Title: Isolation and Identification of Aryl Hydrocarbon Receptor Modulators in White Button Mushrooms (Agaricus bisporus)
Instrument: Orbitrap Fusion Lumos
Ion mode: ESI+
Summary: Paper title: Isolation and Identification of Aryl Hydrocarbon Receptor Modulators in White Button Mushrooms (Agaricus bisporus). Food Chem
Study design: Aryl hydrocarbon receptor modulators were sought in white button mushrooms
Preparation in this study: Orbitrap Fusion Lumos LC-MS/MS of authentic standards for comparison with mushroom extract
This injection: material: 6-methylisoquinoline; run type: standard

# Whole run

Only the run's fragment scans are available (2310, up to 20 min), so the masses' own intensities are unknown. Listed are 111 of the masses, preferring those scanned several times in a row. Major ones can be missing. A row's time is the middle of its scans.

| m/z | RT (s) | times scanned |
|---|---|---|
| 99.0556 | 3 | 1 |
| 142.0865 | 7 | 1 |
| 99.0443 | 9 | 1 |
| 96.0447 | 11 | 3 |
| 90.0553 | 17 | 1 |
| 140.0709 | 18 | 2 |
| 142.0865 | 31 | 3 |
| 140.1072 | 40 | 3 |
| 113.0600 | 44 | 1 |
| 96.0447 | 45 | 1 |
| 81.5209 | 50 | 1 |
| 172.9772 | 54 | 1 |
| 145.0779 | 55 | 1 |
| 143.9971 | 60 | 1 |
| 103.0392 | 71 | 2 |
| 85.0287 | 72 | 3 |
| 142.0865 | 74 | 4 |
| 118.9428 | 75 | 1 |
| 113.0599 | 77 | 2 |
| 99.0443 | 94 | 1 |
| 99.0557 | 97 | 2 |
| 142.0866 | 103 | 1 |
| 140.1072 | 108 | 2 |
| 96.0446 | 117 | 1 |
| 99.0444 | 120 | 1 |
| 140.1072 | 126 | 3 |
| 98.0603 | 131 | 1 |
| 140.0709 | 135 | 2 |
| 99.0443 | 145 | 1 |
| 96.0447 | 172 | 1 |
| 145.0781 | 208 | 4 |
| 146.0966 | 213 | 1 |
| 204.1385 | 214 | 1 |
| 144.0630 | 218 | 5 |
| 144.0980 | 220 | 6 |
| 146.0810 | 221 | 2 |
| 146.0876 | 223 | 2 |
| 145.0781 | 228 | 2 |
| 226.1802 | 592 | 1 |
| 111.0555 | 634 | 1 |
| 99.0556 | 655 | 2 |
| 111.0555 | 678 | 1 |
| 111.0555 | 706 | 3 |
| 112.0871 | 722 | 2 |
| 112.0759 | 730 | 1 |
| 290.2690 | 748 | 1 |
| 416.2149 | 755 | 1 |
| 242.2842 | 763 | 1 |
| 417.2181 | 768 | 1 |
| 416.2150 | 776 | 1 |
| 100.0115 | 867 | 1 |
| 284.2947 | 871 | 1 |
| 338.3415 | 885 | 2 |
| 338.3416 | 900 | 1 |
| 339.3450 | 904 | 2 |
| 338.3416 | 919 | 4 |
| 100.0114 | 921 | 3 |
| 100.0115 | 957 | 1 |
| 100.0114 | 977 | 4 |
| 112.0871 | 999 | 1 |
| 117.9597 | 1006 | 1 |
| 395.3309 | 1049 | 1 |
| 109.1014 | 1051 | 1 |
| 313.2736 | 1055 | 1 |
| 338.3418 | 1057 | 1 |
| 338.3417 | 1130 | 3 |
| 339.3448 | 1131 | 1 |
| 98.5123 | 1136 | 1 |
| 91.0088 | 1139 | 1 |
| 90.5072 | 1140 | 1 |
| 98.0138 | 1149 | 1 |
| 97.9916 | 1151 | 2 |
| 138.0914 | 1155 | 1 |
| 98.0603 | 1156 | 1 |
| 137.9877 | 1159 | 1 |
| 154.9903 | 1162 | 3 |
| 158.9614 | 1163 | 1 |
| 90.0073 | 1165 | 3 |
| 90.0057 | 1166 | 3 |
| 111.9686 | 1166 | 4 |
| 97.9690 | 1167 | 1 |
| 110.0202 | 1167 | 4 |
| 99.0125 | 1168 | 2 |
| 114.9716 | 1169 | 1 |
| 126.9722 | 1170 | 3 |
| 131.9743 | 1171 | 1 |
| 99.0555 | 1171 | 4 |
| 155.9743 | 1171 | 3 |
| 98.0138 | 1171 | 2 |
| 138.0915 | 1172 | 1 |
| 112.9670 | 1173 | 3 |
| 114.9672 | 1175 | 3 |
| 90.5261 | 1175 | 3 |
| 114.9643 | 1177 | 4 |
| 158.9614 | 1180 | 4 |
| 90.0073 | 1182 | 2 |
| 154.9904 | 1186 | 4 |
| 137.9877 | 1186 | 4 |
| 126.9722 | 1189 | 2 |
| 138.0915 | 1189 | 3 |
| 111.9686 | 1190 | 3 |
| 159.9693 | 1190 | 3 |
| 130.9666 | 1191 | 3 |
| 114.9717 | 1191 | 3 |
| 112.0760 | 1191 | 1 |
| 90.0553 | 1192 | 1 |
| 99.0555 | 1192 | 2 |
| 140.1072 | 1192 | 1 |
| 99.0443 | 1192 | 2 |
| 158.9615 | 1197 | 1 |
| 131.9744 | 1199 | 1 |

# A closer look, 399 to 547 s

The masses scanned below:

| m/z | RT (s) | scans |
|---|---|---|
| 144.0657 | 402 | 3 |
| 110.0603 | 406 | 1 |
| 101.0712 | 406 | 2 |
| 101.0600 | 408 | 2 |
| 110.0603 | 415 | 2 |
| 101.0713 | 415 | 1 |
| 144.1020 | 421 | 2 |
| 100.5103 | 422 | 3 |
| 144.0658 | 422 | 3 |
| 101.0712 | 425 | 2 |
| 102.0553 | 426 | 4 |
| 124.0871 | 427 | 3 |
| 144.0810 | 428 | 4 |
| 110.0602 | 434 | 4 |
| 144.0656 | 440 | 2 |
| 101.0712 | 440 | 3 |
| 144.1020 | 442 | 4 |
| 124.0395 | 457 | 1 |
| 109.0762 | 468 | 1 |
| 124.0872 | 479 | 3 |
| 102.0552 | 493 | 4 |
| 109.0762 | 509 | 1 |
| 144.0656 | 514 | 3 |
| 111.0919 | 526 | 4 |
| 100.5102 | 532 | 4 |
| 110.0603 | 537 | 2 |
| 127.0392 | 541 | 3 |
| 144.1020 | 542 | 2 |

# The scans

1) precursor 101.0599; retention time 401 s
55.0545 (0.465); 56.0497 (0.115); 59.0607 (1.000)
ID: C5H9O2+; most likely C5H8O2 as [M+H]+. No structure assigned. Much of the strong signal is not assigned to this ion.

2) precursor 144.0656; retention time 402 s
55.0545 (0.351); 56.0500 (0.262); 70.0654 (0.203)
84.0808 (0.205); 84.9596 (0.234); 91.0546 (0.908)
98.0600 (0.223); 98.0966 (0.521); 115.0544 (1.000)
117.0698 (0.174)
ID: Ion formula probably C6H10NO3+.

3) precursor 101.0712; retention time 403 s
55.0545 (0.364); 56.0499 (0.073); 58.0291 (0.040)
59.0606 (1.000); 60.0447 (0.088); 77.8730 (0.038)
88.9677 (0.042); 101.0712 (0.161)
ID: C4H9N2O+; most likely C4H8N2O as [M+H]+. No structure assigned. Likely class: Carboxylic acids and derivatives.
Peak assignments:
- 56.0499 C3H6N+ loss of CH3NO
- 59.0606 C2H7N2+ loss of C2H2O
- 60.0447 C2H6NO+ loss of C2H3N
- 101.0712 C4H9N2O+ precursor
Possible structures for C4H8N2O [M+H]+ (probability):
- N-(1-aminoethylidene)acetamide, CC(=O)N=C(C)N, p=0.19
- N-(methyliminomethyl)acetamide, CN=CNC(C)=O, p=0.05
- not listed, p=0.76

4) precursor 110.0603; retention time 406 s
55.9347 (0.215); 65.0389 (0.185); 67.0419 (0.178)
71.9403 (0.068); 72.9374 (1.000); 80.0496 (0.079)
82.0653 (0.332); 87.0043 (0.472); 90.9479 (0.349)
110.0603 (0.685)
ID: Ion formula probably C6H8NO+. A better scan would help confirm this. Much of the strong signal is not assigned to this ion.

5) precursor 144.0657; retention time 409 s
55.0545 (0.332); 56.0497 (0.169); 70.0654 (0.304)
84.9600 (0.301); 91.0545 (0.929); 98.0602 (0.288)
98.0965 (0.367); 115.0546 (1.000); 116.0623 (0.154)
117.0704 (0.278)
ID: Ion formula probably C6H10NO3+.

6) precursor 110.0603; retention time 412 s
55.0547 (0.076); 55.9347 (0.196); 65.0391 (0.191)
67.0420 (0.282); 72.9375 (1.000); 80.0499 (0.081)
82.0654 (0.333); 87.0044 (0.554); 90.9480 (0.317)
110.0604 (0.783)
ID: Ion formula probably C6H8NO+. Much of the strong signal is not assigned to this ion.

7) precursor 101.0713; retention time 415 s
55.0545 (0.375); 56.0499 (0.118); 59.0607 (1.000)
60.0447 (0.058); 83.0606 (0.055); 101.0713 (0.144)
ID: C4H9N2O+; most likely C4H8N2O as [M+H]+. No structure assigned.
Peak assignments:
- 56.0499 C3H6N+ loss of CH3NO
- 59.0607 C2H7N2+ loss of C2H2O
- 60.0447 C2H6NO+ loss of C2H3N
- 83.0606 C4H7N2+ loss of H2O
- 101.0713 C4H9N2O+ precursor

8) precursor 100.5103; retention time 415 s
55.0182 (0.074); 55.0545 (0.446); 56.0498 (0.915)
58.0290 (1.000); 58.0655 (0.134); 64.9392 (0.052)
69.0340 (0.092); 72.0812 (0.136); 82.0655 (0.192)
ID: Unassigned.

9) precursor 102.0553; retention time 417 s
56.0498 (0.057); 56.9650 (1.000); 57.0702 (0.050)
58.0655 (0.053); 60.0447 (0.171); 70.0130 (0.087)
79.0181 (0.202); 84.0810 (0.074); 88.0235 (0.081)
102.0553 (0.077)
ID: Ion formula probably C4H8NO2+. Much of the strong signal is not assigned to this ion.

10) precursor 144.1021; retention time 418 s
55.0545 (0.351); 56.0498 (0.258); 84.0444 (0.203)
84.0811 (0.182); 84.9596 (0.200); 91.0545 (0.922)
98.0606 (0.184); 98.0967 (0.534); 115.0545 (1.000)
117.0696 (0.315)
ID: The ion is C7H14NO2+.
Peak assignments:
- 55.0545 C4H7+ loss of C3H7NO2
- 56.0498 C3H6N+ loss of C4H8O2
- 84.0444 C4H6NO+ loss of C3H8O
- 84.0811 C5H10N+ loss of C2H4O2
- 91.0545 C7H7+ loss of 2 H2O + NH3
- 98.0606 C5H8NO+ loss of C2H6O
- 98.0967 C6H12N+ loss of CH2O2

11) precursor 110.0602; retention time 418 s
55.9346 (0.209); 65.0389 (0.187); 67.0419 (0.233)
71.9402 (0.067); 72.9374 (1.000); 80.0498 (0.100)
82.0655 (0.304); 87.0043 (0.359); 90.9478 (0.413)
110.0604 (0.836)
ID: Ion formula probably C6H8NO+. Much of the strong signal is not assigned to this ion.

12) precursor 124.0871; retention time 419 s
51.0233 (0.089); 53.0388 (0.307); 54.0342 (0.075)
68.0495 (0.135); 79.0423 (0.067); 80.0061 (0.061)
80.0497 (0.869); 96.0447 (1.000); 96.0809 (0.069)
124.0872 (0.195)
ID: C6H10N3+; most likely C6H9N3 as [M+H]+. No structure assigned.
Peak assignments:
- 51.0233 C4H3+ loss of C2H7N3
- 53.0388 C4H5+ loss of C2H5N3
- 54.0342 C3H4N+ loss of C3H6N2
- 68.0495 C4H6N+ loss of C2H4N2
- 80.0497 C5H6N+ loss of CH4N2
- 124.0872 C6H10N3+ precursor
Possible structures for C6H9N3 [M+H]+ (probability):
- benzene-1,3,5-triamine, Nc1cc(N)cc(N)c1, p=0.12
- 2,5-dimethylpyrimidin-4-amine, Cc1ncc(C)c(N)n1, p=0.05
- 2-amino-4,6-dimethylpyrimidine, Cc1cc(C)nc(N)n1, p=0.04
- not listed, p=0.79

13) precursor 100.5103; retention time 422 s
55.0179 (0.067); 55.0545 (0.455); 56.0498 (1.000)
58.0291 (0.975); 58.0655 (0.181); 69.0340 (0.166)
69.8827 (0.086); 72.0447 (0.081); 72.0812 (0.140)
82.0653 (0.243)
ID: Unassigned.

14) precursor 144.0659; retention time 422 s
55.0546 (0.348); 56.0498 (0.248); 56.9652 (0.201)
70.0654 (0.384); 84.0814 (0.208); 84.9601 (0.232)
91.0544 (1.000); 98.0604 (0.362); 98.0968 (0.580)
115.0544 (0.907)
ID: Ion formula probably C6H10NO3+.

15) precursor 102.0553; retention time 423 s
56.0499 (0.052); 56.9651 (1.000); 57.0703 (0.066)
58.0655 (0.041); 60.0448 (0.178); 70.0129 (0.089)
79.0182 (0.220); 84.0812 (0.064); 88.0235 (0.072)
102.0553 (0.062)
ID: Ion formula probably C4H8NO2+. Much of the strong signal is not assigned to this ion.

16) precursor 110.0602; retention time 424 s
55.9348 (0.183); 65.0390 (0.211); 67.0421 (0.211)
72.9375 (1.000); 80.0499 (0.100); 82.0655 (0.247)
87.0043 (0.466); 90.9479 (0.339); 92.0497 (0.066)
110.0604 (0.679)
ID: Ion formula probably C6H8NO+. Much of the strong signal is not assigned to this ion.

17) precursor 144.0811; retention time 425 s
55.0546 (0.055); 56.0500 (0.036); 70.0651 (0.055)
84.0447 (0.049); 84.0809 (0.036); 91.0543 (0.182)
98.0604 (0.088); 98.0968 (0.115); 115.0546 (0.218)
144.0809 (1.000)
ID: The ion is C10H10N+.

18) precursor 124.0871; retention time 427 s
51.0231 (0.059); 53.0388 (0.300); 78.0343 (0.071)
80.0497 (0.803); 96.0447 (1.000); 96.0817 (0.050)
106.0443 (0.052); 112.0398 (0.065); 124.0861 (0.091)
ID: C6H10N3+; most likely C6H9N3 as [M+H]+. No structure assigned.
Peak assignments:
- 51.0231 C4H3+ loss of C2H7N3
- 53.0388 C4H5+ loss of C2H5N3
- 78.0343 C5H4N+ loss of CH6N2
- 80.0497 C5H6N+ loss of CH4N2
- 124.0861 C6H10N3+ precursor
Possible structures for C6H9N3 [M+H]+ (probability):
- benzene-1,3,5-triamine, Nc1cc(N)cc(N)c1, p=0.12
- 2,5-dimethylpyrimidin-4-amine, Cc1ncc(C)c(N)n1, p=0.05
- 2-amino-4,6-dimethylpyrimidine, Cc1cc(C)nc(N)n1, p=0.04
- not listed, p=0.79

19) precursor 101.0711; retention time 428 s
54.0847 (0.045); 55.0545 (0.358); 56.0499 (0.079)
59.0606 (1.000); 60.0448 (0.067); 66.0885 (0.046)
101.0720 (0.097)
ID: C4H9N2O+; most likely C4H8N2O as [M+H]+. No structure assigned.
Peak assignments:
- 56.0499 C3H6N+ loss of CH3NO
- 59.0606 C2H7N2+ loss of C2H2O
- 60.0448 C2H6NO+ loss of C2H3N
- 101.0720 C4H9N2O+ precursor

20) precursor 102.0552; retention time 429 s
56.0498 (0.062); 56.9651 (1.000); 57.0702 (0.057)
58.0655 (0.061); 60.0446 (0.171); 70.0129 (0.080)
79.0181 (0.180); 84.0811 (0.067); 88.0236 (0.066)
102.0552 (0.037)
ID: Ion formula probably C4H8NO2+. Much of the strong signal is not assigned to this ion.

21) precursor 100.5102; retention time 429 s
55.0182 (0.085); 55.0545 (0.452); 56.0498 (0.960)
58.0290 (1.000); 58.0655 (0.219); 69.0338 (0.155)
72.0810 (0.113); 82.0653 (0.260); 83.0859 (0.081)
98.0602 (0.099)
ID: Unknown.

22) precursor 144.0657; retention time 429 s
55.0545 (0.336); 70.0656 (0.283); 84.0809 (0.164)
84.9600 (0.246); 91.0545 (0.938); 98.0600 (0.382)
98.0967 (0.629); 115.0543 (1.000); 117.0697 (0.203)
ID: Ion formula probably C6H10NO3+.

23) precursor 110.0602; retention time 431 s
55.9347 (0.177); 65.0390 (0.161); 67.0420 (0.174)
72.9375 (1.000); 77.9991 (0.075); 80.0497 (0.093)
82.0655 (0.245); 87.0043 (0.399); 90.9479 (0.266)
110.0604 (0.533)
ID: Ion formula probably C6H8NO+. Much of the strong signal is not assigned to this ion.

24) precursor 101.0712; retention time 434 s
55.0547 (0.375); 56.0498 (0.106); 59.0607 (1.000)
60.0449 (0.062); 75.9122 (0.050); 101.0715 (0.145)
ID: C4H9N2O+; most likely C4H8N2O as [M+H]+. No structure assigned.
Peak assignments:
- 56.0498 C3H6N+ loss of CH3NO
- 59.0607 C2H7N2+ loss of C2H2O
- 60.0449 C2H6NO+ loss of C2H3N
- 101.0715 C4H9N2O+ precursor

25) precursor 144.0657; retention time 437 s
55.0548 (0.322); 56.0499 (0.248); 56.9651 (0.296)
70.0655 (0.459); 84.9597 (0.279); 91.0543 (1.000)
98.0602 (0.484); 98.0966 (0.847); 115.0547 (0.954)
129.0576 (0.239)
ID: Ion formula probably C6H10NO3+.

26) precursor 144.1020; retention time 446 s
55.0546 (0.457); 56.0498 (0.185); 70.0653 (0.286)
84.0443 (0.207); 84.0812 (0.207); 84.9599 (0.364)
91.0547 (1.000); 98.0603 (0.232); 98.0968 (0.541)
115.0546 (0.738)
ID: The ion is C7H14NO2+.
Peak assignments:
- 55.0546 C4H7+ loss of C3H7NO2
- 56.0498 C3H6N+ loss of C4H8O2
- 70.0653 C4H8N+ loss of C3H6O2
- 84.0443 C4H6NO+ loss of C3H8O
- 84.0812 C5H10N+ loss of C2H4O2
- 91.0547 C7H7+ loss of 2 H2O + NH3
- 98.0603 C5H8NO+ loss of C2H6O
- 98.0968 C6H12N+ loss of CH2O2

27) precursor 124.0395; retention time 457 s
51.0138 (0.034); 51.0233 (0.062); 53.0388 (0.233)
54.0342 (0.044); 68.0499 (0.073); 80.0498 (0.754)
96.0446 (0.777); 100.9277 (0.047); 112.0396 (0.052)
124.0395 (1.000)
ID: The ion is C6H6NO2+. Likely class: Pyridines and derivatives.
Peak assignments:
- 51.0233 C4H3+ loss of C2H3NO2
- 53.0388 C4H5+ loss of C2HNO2
- 54.0342 C3H4N+ loss of C3H2O2
- 68.0499 C4H6N+ loss of C2O2
- 80.0498 C5H6N+ loss of CO2
- 96.0446 C5H6NO+ loss of CO
- 124.0395 C6H6NO2+ precursor

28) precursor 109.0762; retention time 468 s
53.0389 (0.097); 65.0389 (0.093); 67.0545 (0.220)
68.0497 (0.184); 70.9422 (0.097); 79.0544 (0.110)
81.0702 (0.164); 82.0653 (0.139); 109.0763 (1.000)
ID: The ion is C6H9N2+. Likely class: Diazines.
Peak assignments:
- 53.0389 C4H5+ loss of C2H4N2
- 65.0389 C5H5+ loss of CH4N2
- 67.0545 C5H7+ loss of CH2N2
- 68.0497 C4H6N+ loss of C2H3N
- 82.0653 C5H8N+ loss of HCN
- 109.0763 C6H9N2+ precursor

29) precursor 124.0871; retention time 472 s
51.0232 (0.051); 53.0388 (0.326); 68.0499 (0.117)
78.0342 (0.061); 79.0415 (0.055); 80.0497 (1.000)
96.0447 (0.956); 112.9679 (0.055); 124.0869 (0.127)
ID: C6H10N3+; most likely C6H9N3 as [M+H]+. No structure assigned.
Peak assignments:
- 51.0232 C4H3+ loss of C2H7N3
- 53.0388 C4H5+ loss of C2H5N3
- 68.0499 C4H6N+ loss of C2H4N2
- 78.0342 C5H4N+ loss of CH6N2
- 80.0497 C5H6N+ loss of CH4N2
- 124.0869 C6H10N3+ precursor
Possible structures for C6H9N3 [M+H]+ (probability):
- benzene-1,3,5-triamine, Nc1cc(N)cc(N)c1, p=0.12
- 2,5-dimethylpyrimidin-4-amine, Cc1ncc(C)c(N)n1, p=0.05
- 2-amino-4,6-dimethylpyrimidine, Cc1cc(C)nc(N)n1, p=0.04
- not listed, p=0.79

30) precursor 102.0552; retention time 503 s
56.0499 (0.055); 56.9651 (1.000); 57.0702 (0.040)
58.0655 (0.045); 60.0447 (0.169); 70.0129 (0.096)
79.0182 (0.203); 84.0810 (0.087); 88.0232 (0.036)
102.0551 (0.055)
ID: Ion formula probably C4H8NO2+. Much of the strong signal is not assigned to this ion.

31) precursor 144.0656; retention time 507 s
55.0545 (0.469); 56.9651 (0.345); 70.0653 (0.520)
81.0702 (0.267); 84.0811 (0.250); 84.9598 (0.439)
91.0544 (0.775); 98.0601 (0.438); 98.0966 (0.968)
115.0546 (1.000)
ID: Ion formula probably C6H10NO3+.

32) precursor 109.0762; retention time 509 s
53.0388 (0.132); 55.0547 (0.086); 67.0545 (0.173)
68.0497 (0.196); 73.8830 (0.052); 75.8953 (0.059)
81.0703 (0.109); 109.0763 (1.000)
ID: The ion is C6H9N2+. Likely class: Diazines.
Peak assignments:
- 53.0388 C4H5+ loss of C2H4N2
- 55.0547 C4H7+ loss of C2H2N2
- 67.0545 C5H7+ loss of CH2N2
- 68.0497 C4H6N+ loss of C2H3N
- 109.0763 C6H9N2+ precursor

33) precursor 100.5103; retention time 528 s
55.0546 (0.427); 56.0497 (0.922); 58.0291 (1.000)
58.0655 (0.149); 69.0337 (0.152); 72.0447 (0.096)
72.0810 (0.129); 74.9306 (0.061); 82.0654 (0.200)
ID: No annotation.

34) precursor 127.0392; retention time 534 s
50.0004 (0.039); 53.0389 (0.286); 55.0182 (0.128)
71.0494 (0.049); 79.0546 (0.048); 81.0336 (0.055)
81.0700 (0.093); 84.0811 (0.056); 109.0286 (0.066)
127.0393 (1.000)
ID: Neutral losses: H2O to 109.0286, CH2O2 to 81.0336, C2H2O3 to 53.0389. Small ions: 109.0286 C6H5O2+, 81.0336 C5H5O+, 79.0546 C6H7+, 71.0494 C4H7O+, 55.0182 C3H3O+, 53.0389 C4H5+.

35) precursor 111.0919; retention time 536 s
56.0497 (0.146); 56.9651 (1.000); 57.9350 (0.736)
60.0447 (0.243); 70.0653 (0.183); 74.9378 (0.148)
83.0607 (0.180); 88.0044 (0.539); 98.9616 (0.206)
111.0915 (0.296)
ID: Ion formula probably C6H11N2+. The call may need more than this one scan. Much of the strong signal is not assigned to this ion.

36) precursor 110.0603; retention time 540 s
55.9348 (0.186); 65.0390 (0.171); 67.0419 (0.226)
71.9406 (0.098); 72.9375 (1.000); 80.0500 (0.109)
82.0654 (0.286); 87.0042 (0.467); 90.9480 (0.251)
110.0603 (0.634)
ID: Ion formula probably C6H8NO+. Much of the strong signal is not assigned to this ion.

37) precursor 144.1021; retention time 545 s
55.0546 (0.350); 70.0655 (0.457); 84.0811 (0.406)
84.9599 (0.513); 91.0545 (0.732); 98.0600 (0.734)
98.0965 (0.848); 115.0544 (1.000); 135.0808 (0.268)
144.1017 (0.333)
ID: The ion is C7H14NO2+.
Peak assignments:
- 55.0546 C4H7+ loss of C3H7NO2
- 70.0655 C4H8N+ loss of C3H6O2
- 84.0811 C5H10N+ loss of C2H4O2
- 91.0545 C7H7+ loss of 2 H2O + NH3
- 98.0600 C5H8NO+ loss of C2H6O
- 98.0965 C6H12N+ loss of CH2O2
- 144.1017 C7H14NO2+ precursor

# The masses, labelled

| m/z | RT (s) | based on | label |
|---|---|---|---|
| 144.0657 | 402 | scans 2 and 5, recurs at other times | tentatively C6H10NO3+ (perhaps background, or a peak's tail) |
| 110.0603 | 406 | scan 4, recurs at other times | tentatively C6H8NO+ (the spectrum may be mixed) (perhaps background, or a peak's tail) |
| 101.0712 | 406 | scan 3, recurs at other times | probably C4H8N2O [M+H]+ (perhaps background, or a peak's tail) |
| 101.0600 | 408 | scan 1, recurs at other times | probably C5H8O2 [M+H]+ (the spectrum may be mixed) (perhaps background, or a peak's tail) |
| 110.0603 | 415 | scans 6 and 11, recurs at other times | tentatively C6H8NO+ (the spectrum may be mixed) (perhaps background, or a peak's tail) |
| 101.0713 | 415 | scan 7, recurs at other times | probably C4H8N2O [M+H]+ (perhaps background, or a peak's tail) |
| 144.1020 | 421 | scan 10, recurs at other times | C7H14NO2+ (perhaps background, or a peak's tail) |
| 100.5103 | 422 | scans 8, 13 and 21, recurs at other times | unknown (perhaps background, or a peak's tail) |
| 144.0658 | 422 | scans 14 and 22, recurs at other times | tentatively C6H10NO3+ (perhaps background, or a peak's tail) |
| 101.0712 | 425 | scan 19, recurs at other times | probably C4H8N2O [M+H]+ (perhaps background, or a peak's tail) |
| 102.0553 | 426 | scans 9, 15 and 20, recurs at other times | tentatively C4H8NO2+ (the spectrum may be mixed) (perhaps background, or a peak's tail) |
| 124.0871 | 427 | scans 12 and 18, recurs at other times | probably C6H9N3 [M+H]+ (perhaps background, or a peak's tail) |
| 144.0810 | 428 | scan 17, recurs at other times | probably C10H10N+ (perhaps background, or a peak's tail) |
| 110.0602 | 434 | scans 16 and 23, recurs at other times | tentatively C6H8NO+ (the spectrum may be mixed) (perhaps background, or a peak's tail) |
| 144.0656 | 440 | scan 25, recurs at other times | tentatively C6H10NO3+ (perhaps background, or a peak's tail) |
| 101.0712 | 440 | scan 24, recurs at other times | probably C4H8N2O [M+H]+ (perhaps background, or a peak's tail) |
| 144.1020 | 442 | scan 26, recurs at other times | C7H14NO2+ (perhaps background, or a peak's tail) |
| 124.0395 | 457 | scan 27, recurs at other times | C6H6NO2+ (perhaps background, or a peak's tail) |
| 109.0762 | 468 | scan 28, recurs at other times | C6H9N2+ (perhaps background, or a peak's tail) |
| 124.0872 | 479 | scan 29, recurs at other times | probably C6H9N3 [M+H]+ (perhaps background, or a peak's tail) |
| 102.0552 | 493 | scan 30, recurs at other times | tentatively C4H8NO2+ (the spectrum may be mixed) (perhaps background, or a peak's tail) |
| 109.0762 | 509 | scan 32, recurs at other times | C6H9N2+ (perhaps background, or a peak's tail) |
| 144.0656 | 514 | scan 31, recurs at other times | tentatively C6H10NO3+ (perhaps background, or a peak's tail) |
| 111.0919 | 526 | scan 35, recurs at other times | tentatively C6H11N2+ (the spectrum may be mixed) (perhaps background, or a peak's tail) |
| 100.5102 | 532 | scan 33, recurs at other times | unknown (perhaps background, or a peak's tail) |
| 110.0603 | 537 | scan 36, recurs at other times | tentatively C6H8NO+ (the spectrum may be mixed) (perhaps background, or a peak's tail) |
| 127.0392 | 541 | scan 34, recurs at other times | unknown (perhaps background, or a peak's tail) |
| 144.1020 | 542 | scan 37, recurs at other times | C7H14NO2+ (perhaps background, or a peak's tail) |